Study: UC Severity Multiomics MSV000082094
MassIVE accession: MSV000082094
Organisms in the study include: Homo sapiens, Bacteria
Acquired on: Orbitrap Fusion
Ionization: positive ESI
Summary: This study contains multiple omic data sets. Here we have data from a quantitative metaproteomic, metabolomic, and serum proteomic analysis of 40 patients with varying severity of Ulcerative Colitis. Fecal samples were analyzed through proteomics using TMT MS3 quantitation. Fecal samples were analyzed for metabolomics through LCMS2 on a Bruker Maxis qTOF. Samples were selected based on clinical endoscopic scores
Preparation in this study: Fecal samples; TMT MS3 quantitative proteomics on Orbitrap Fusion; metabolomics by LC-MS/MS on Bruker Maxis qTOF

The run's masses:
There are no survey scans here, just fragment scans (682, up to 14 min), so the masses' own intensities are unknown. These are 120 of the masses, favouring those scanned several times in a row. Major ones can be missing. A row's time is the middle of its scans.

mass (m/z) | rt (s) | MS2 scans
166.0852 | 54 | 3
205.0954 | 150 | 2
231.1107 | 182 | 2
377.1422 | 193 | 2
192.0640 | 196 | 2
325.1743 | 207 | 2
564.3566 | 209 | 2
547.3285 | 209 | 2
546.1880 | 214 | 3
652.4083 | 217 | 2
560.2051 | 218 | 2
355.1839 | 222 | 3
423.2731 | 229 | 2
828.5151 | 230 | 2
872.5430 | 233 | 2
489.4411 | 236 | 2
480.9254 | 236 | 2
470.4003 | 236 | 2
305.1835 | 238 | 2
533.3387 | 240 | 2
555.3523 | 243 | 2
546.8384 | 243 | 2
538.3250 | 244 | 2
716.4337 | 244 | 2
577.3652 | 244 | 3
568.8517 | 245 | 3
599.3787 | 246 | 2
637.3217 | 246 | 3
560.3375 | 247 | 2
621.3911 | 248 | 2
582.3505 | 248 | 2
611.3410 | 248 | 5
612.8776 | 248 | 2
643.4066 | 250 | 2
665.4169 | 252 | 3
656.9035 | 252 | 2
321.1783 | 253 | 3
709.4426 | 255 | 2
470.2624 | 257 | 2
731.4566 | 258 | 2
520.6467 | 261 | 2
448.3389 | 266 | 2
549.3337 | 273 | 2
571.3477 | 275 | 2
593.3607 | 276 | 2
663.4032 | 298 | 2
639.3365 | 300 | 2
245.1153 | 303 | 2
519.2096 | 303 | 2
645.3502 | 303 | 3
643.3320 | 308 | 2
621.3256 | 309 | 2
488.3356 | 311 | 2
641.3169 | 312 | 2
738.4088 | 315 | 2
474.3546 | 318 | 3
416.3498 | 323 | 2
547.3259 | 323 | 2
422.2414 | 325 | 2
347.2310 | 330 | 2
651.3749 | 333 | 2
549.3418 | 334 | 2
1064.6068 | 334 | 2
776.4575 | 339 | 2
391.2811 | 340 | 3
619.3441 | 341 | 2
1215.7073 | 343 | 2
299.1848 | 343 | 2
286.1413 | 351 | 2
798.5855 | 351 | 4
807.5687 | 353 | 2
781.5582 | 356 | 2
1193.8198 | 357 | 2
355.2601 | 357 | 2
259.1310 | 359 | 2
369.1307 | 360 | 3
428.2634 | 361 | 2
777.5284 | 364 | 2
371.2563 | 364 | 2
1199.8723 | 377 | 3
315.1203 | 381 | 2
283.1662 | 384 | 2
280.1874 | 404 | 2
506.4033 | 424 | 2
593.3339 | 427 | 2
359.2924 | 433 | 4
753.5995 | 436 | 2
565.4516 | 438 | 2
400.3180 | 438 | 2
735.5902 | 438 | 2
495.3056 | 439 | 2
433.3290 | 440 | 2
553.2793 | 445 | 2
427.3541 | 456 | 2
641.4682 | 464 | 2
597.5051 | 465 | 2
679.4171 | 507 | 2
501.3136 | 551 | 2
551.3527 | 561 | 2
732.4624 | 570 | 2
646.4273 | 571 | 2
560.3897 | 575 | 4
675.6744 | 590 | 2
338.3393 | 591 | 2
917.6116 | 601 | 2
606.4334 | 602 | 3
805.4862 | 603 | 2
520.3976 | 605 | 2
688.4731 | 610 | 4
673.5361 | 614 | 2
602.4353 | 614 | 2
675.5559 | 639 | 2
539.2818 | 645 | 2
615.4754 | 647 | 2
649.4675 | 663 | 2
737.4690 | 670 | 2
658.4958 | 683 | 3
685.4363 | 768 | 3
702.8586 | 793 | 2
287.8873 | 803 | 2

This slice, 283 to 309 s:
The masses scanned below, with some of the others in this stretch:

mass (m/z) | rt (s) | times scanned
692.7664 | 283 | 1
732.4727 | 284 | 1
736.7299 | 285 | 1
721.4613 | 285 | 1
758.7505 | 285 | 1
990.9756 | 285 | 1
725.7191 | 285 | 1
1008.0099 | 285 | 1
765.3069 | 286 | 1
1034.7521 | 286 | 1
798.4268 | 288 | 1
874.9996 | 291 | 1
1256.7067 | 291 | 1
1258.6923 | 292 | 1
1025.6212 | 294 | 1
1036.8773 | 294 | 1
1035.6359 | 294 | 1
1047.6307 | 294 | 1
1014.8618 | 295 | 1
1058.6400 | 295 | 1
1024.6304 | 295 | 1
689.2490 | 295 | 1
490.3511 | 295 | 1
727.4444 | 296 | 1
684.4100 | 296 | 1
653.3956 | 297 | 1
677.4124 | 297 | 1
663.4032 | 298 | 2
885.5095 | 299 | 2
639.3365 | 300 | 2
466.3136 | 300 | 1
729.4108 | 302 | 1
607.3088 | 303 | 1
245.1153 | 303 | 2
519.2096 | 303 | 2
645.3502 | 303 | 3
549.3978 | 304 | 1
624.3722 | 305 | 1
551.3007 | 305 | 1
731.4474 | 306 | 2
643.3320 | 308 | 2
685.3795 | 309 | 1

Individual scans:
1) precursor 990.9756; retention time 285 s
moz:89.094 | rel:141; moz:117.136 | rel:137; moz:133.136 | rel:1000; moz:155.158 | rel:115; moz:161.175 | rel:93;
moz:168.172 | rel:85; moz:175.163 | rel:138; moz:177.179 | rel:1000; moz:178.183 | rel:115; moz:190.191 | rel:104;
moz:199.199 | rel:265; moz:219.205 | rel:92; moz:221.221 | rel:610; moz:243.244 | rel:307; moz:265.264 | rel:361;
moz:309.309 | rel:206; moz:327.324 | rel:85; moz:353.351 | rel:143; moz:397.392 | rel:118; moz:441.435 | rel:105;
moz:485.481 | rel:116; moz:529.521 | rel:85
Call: Small ions: 161.175 C7H21N4+, 89.094 C5H13O+.

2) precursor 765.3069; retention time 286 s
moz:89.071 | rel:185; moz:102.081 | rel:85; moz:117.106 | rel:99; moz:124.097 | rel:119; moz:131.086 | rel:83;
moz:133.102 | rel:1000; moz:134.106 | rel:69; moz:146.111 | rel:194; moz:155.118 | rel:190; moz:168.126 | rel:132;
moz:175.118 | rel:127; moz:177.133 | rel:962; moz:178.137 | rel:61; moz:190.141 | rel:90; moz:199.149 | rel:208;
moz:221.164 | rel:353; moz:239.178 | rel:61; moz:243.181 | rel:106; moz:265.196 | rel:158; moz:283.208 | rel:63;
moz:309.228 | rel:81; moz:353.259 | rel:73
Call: Small ions: 89.071 C3H9N2O+.

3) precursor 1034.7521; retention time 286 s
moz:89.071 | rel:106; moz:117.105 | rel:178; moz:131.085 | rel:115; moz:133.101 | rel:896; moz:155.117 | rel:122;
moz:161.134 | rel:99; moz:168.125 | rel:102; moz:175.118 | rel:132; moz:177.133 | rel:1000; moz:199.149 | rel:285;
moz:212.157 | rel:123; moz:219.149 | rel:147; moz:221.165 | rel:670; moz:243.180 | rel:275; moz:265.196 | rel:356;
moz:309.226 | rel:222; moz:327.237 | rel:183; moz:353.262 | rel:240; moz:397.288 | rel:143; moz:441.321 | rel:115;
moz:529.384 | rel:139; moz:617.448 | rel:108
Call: Small ions: 133.101 C10H13+, 131.085 C10H11+, 89.071 C3H9N2O+.

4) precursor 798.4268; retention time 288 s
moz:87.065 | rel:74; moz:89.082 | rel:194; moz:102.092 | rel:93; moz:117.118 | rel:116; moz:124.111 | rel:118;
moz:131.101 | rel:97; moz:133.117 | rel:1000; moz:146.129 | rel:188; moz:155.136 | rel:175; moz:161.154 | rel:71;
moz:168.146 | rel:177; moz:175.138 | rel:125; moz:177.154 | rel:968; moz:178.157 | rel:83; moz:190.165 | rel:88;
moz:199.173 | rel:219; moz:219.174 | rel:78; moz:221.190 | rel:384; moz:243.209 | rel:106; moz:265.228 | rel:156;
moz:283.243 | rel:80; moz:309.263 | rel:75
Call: Small ions: 161.154 C9H21O2+, 146.129 C6H16N3O+, 102.092 C5H12NO+.

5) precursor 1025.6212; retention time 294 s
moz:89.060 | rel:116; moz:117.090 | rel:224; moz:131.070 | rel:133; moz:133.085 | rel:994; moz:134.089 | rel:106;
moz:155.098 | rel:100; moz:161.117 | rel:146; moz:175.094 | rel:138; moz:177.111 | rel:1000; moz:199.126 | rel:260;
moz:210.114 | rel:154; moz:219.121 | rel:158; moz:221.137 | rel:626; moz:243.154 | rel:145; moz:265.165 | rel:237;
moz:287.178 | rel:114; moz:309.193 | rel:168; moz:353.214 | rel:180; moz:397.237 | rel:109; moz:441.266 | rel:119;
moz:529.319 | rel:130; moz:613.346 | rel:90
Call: Small ions: 89.060 C4H9O2+.

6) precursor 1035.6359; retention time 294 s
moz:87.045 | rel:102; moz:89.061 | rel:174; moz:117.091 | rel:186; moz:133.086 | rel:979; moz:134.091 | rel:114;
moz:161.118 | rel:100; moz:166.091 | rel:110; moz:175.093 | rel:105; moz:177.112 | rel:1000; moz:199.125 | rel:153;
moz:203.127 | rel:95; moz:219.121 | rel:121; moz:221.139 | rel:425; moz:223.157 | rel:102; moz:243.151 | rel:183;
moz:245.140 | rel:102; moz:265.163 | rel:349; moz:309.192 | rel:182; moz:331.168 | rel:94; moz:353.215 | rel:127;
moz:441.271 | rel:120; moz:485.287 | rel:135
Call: Small ions: 89.061 C4H9O2+, 87.045 C4H7O2+. Often a marker: 89.061 (polyethylene glycol unit); isomers are possible.

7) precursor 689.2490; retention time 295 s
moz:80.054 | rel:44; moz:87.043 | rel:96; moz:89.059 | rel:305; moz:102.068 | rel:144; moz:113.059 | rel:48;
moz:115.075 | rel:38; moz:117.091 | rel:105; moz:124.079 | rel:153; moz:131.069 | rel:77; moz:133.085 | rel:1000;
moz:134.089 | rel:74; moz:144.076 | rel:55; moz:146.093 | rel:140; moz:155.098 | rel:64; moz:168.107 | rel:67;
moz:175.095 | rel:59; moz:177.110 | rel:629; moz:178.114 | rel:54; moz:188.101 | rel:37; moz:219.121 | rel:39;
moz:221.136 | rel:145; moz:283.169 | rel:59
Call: Small ions: 89.059 C4H9O2+, 87.043 C4H7O2+. Often a marker: 89.059 (polyethylene glycol unit); isomers are possible.

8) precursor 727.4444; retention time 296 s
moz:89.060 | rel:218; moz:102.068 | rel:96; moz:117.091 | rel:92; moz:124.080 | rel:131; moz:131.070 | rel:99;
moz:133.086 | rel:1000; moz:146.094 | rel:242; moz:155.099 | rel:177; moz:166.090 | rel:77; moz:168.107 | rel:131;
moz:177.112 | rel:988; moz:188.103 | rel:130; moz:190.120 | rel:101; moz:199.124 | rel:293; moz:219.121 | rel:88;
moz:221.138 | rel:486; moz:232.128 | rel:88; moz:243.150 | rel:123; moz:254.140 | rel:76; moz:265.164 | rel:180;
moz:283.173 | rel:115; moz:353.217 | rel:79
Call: Ion formula probably C35H67O15+. Estimated probability 0.54.
Fragment ions: 89.060 C4H9O2+; 117.091 C6H13O2+; 131.070 C6H11O3+; 133.086 C6H13O3+; 177.112 C8H17O4+; 219.121 C10H19O5+; 221.138 C10H21O5+; 265.164 C12H25O6+; 283.173 C12H27O7+; 353.217 C16H33O8+

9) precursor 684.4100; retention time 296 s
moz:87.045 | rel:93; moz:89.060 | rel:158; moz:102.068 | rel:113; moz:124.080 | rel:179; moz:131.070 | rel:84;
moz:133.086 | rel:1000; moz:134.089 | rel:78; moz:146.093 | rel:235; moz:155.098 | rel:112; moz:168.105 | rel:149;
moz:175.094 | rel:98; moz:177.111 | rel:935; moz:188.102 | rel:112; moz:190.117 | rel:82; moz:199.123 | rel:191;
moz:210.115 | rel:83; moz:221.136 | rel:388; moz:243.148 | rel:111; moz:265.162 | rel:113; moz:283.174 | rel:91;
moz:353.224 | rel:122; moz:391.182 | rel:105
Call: Small ions: 89.060 C4H9O2+, 87.045 C4H7O2+. Often a marker: 89.060 (polyethylene glycol unit); isomers are possible.

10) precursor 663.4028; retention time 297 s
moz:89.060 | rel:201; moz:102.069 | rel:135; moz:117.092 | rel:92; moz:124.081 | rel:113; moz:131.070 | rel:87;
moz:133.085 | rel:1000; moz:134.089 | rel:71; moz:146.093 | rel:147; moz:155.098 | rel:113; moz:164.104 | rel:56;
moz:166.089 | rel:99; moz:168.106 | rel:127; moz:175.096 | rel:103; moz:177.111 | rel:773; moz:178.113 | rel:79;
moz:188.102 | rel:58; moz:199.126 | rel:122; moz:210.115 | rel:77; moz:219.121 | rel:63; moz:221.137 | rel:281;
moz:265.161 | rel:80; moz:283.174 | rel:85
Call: Small ions: 117.092 C6H13O2+, 89.060 C4H9O2+. Often a marker: 89.060 (polyethylene glycol unit); isomers are possible.

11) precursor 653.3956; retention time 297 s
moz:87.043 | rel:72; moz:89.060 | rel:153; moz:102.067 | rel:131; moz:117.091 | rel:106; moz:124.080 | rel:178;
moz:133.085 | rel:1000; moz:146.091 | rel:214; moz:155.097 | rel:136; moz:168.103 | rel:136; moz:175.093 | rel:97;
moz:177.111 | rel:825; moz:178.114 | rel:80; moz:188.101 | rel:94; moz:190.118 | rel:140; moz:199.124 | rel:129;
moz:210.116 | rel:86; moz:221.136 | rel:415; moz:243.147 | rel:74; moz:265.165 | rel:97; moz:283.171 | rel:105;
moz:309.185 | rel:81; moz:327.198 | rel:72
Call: Ion formula probably C34H57N2O10+. Another ion of the same compound would help confirm this. Estimated probability 0.83.
Fragment ions: 87.043 C4H7O2+; 117.091 C6H13O2+; 243.147 C15H19N2O+; 265.165 C12H25O6+; 283.171 C12H27O7+; 309.185 C21H25O2+; 327.198 C14H31O8+

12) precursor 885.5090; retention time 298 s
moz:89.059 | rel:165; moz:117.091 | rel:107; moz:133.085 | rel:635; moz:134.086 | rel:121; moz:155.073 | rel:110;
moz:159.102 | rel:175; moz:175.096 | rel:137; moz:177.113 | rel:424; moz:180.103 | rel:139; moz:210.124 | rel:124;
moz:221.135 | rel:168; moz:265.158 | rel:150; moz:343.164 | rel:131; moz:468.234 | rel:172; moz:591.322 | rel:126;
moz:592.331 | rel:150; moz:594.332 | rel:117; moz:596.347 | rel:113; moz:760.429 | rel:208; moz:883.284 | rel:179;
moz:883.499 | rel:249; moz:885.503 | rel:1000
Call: Small ions: 89.059 C4H9O2+. Often a marker: 89.059 (polyethylene glycol unit); isomers are possible.

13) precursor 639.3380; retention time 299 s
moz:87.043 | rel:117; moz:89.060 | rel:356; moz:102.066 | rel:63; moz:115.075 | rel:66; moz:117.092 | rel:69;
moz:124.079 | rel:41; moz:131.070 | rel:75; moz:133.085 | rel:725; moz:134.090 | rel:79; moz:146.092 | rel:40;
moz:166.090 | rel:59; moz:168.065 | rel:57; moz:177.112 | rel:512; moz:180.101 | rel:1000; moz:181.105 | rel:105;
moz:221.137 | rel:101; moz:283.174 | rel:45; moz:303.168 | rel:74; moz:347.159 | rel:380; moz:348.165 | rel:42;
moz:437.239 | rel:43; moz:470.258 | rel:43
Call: Ion formula probably C34H47N4O8+. A better scan would help confirm this. Estimated probability 0.73.
Fragment ions: 87.043 C4H7O2+; 102.066 C3H8N3O+; 115.075 C6H11O2+; 131.070 C6H11O3+; 168.065 C8H10NO3+; 180.101 C10H14NO2+; 303.168 C17H23N2O3+; 347.159 C18H23N2O5+

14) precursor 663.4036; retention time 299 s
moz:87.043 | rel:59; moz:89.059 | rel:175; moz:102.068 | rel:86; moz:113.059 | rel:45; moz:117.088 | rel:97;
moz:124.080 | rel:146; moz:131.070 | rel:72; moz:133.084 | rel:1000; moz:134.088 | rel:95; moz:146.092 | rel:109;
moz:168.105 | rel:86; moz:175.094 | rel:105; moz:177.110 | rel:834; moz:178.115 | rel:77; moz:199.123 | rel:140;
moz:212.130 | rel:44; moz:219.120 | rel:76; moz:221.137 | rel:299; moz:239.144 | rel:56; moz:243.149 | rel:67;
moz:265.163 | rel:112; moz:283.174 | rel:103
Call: Small ions: 89.059 C4H9O2+, 87.043 C4H7O2+. Often a marker: 89.059 (polyethylene glycol unit); isomers are possible.

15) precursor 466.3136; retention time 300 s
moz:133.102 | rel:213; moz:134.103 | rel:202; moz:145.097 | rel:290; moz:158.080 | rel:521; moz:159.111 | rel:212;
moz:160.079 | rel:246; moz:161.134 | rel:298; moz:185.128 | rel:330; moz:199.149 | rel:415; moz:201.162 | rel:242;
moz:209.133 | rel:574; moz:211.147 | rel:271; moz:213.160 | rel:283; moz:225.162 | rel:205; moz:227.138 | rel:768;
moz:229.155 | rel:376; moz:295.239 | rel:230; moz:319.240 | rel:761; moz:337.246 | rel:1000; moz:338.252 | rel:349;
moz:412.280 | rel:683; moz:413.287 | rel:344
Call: Likely glycocholic acid, CC(CCC(=O)NCC(=O)O)C1CCC2C3C(O)CC4CC(O)CCC4(C)C3CC(O)C12C (C26H43NO6, [M+H]+). Estimated probability 0.86. Likely class: Steroids and steroid derivatives.
Fragment ions: 158.080 C7H12NO3+ (*C(C)CCC(=O)NCC(=O)O); 199.149 C15H19+; 201.162 C15H21+; 209.133 C16H17+; 211.147 C16H19+; 225.162 C17H21+; 319.240 C24H31+; 413.287 C23H41O6+
Chance of each structure for C26H43NO6 [M+H]+: glycocholic acid, CC(CCC(=O)NCC(=O)O)C1CCC2C3C(O)CC4CC(O)CCC4(C)C3CC(O)C12C, p=86%; something else, p=14%

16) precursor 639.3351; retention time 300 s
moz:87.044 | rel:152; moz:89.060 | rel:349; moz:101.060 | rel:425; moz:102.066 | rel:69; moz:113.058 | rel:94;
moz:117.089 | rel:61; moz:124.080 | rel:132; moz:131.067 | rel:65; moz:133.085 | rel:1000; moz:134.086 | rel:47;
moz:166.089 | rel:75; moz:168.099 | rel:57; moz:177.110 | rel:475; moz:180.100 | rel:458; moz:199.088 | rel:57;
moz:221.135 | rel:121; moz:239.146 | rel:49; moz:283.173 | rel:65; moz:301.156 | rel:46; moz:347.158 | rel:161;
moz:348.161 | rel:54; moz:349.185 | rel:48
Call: Ion formula probably C34H47N4O8+. A better scan would help confirm this. Estimated probability 0.73.
Fragment ions: 87.044 C4H7O2+; 101.060 C5H9O2+; 180.100 C10H14NO2+; 347.158 C18H23N2O5+

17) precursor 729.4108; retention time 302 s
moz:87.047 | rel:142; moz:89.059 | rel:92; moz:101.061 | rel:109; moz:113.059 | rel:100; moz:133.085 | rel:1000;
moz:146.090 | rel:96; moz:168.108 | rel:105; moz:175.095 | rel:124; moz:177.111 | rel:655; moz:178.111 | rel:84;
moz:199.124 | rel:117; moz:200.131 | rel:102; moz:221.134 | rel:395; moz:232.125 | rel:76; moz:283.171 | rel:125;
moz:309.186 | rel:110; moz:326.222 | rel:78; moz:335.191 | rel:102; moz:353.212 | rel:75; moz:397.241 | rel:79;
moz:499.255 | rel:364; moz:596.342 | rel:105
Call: Small ions: 146.090 C5H12N3O2+, 101.061 C5H9O2+, 89.059 C4H9O2+.

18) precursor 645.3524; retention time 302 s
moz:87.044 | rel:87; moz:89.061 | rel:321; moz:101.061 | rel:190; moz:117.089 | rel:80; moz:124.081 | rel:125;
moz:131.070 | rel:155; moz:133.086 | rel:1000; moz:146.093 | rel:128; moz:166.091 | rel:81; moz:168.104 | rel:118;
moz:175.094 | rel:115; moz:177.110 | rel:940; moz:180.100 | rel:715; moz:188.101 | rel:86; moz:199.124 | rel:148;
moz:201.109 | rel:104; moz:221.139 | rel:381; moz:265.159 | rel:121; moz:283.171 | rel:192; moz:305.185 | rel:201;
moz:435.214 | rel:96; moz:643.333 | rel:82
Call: Small ions: 89.061 C4H9O2+, 87.044 C4H7O2+. Often a marker: 89.061 (polyethylene glycol unit); isomers are possible.

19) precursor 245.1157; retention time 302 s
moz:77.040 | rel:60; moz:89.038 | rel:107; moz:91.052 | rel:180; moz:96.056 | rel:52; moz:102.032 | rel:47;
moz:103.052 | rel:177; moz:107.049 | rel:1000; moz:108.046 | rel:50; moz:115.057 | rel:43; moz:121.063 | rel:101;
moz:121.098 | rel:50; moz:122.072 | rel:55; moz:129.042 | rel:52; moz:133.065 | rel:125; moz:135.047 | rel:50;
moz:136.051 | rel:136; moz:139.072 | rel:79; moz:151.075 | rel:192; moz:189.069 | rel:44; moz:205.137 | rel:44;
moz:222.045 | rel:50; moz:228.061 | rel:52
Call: Likely formula C15H16O3 ([M+H]+, ion C15H17O3+). Estimated probability 0.89.
Fragment ions: 89.038 C7H5+; 107.049 C7H7O+; 121.063 C8H9O+; 133.065 C9H9O+; 151.075 C9H11O2+

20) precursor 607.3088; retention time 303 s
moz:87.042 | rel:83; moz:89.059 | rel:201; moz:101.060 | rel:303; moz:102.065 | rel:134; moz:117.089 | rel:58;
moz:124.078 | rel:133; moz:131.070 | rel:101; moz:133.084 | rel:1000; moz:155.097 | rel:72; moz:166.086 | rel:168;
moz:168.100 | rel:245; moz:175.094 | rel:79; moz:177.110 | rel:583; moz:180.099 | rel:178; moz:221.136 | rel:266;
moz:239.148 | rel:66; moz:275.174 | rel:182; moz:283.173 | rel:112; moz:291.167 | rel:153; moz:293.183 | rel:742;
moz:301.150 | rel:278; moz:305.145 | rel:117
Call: Ion formula probably C33H43N4O7+. A better scan would help confirm this. Estimated probability 0.79.
Fragment ions: 101.060 C5H9O2+; 131.070 C6H11O3+; 166.086 C9H12NO2+; 168.100 C9H14NO2+; 275.174 C16H23N2O2+; 301.150 C12H21N4O5+; 305.145 C11H21N4O6+

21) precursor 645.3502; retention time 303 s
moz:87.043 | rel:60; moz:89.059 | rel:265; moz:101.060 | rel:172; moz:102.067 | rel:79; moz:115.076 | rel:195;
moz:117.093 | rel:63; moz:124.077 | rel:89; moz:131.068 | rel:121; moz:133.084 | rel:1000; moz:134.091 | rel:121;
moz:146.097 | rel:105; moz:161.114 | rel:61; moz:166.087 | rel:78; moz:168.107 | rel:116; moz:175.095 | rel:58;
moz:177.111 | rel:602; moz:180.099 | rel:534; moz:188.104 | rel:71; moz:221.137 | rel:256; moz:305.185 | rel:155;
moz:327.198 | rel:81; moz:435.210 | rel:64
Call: Small ions: 146.097 C10H12N+, 115.076 C6H11O2+, 89.059 C4H9O2+, 87.043 C4H7O2+. Often a marker: 89.059 (polyethylene glycol unit); isomers are possible.

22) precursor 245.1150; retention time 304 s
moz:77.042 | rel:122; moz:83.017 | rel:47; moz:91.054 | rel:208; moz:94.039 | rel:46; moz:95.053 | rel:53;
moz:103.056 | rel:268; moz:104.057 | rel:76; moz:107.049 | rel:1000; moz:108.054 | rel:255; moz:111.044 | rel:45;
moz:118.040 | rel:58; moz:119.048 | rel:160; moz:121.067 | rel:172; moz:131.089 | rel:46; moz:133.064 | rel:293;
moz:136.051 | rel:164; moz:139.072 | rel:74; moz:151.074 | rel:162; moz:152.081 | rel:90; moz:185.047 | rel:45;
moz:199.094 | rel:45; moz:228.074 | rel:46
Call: Likely formula C15H16O3 ([M+H]+, ion C15H17O3+). Estimated probability 0.89.
Fragment ions: 91.054 C7H7+; 107.049 C7H7O+; 111.044 C6H7O2+; 119.048 C8H7O+; 133.064 C9H9O+; 151.074 C9H11O2+
Chance of each structure for C15H16O3 [M+H]+: Batatasin IV, COc1cc(O)cc(CCc2ccccc2O)c1, p=7%; COc1cc(O)cc(CCc2ccc(O)cc2)c1, p=3%; something else, p=90%

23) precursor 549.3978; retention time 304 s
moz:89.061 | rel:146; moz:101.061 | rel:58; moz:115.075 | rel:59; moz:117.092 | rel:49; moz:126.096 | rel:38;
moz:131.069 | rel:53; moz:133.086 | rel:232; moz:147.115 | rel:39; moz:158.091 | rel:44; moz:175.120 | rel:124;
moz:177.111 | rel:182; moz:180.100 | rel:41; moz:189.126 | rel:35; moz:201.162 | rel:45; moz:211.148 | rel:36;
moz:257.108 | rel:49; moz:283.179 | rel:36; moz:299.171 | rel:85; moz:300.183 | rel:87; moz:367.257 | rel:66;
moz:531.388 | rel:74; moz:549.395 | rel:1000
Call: Neutral losses: H2O to 531.388. Small ions: 89.061 C4H9O2+. Often a marker: 89.061 (polyethylene glycol unit); isomers are possible.

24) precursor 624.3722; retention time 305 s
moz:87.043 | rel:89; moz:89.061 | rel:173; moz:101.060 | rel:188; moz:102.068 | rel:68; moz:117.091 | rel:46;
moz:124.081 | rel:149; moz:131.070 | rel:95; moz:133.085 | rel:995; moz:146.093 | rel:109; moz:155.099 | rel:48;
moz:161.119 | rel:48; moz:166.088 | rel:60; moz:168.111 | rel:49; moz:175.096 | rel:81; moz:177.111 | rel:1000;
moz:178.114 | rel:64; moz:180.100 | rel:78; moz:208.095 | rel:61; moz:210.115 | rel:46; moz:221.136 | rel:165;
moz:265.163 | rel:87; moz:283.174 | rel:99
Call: Small ions: 87.043 C4H7O2+. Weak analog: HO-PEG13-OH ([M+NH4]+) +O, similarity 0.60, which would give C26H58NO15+.

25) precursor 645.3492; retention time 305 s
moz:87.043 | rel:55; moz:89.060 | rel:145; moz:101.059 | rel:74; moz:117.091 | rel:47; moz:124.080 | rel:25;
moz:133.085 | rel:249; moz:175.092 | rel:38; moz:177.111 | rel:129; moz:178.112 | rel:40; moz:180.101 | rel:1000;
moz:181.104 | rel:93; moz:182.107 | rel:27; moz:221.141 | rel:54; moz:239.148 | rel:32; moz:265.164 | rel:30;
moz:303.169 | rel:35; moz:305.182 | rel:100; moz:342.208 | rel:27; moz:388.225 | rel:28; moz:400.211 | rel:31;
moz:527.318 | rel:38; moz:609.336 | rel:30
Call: Small ions: 89.060 C4H9O2+, 87.043 C4H7O2+.

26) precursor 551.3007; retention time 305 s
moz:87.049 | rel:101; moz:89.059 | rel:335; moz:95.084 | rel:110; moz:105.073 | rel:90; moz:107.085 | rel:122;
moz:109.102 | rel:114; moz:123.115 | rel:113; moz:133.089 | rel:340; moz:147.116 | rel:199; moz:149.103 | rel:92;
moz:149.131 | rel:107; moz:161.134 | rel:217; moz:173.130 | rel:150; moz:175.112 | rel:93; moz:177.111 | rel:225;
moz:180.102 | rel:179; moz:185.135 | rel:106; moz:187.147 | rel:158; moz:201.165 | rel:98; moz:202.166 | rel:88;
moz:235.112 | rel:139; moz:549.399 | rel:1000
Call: Small ions: 109.102 C8H13+, 89.059 C4H9O2+. Often a marker: 89.059 (polyethylene glycol unit); isomers are possible.

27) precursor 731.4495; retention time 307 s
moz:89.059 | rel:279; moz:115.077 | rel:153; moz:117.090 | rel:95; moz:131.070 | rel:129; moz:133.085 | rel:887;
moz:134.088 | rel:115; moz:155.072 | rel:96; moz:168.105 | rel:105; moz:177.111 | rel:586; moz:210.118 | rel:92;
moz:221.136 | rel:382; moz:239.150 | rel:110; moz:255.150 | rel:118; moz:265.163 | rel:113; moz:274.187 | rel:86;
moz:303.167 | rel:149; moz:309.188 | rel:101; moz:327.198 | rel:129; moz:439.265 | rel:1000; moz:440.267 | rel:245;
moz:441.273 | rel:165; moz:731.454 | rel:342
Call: Small ions: 89.059 C4H9O2+. Often a marker: 89.059 (polyethylene glycol unit); isomers are possible.

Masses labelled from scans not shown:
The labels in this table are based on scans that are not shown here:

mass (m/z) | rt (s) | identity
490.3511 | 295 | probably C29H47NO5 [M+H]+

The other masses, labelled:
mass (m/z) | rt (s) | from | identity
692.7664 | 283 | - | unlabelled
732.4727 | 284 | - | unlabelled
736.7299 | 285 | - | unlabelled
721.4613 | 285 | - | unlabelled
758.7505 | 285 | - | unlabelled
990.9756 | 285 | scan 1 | unlabelled
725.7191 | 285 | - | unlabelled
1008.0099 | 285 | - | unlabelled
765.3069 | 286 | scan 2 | unlabelled
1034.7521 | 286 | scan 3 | unlabelled
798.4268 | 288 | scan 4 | unlabelled
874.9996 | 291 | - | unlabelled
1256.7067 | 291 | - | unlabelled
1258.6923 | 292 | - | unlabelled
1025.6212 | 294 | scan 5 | unlabelled
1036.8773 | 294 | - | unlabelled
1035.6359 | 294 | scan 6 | unlabelled
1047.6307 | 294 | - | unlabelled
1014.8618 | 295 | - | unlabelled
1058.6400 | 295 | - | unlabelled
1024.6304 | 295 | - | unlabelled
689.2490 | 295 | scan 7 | unlabelled
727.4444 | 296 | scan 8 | tentatively C35H67O15+
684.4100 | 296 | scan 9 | unlabelled
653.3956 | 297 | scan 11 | tentatively C34H57N2O10+
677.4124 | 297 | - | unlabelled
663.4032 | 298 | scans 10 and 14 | unlabelled
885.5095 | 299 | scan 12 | unlabelled
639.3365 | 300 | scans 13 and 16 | tentatively C34H47N4O8+
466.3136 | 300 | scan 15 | likely glycocholic acid, C26H43NO6 [M+H]+
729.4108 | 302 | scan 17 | unlabelled
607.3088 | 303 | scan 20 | tentatively C33H43N4O7+
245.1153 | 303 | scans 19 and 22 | probably C15H16O3 [M+H]+
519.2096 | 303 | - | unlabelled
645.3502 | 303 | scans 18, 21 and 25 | unlabelled
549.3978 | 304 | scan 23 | unlabelled
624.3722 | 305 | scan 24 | unlabelled
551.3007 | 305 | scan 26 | unlabelled
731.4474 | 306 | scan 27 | unlabelled
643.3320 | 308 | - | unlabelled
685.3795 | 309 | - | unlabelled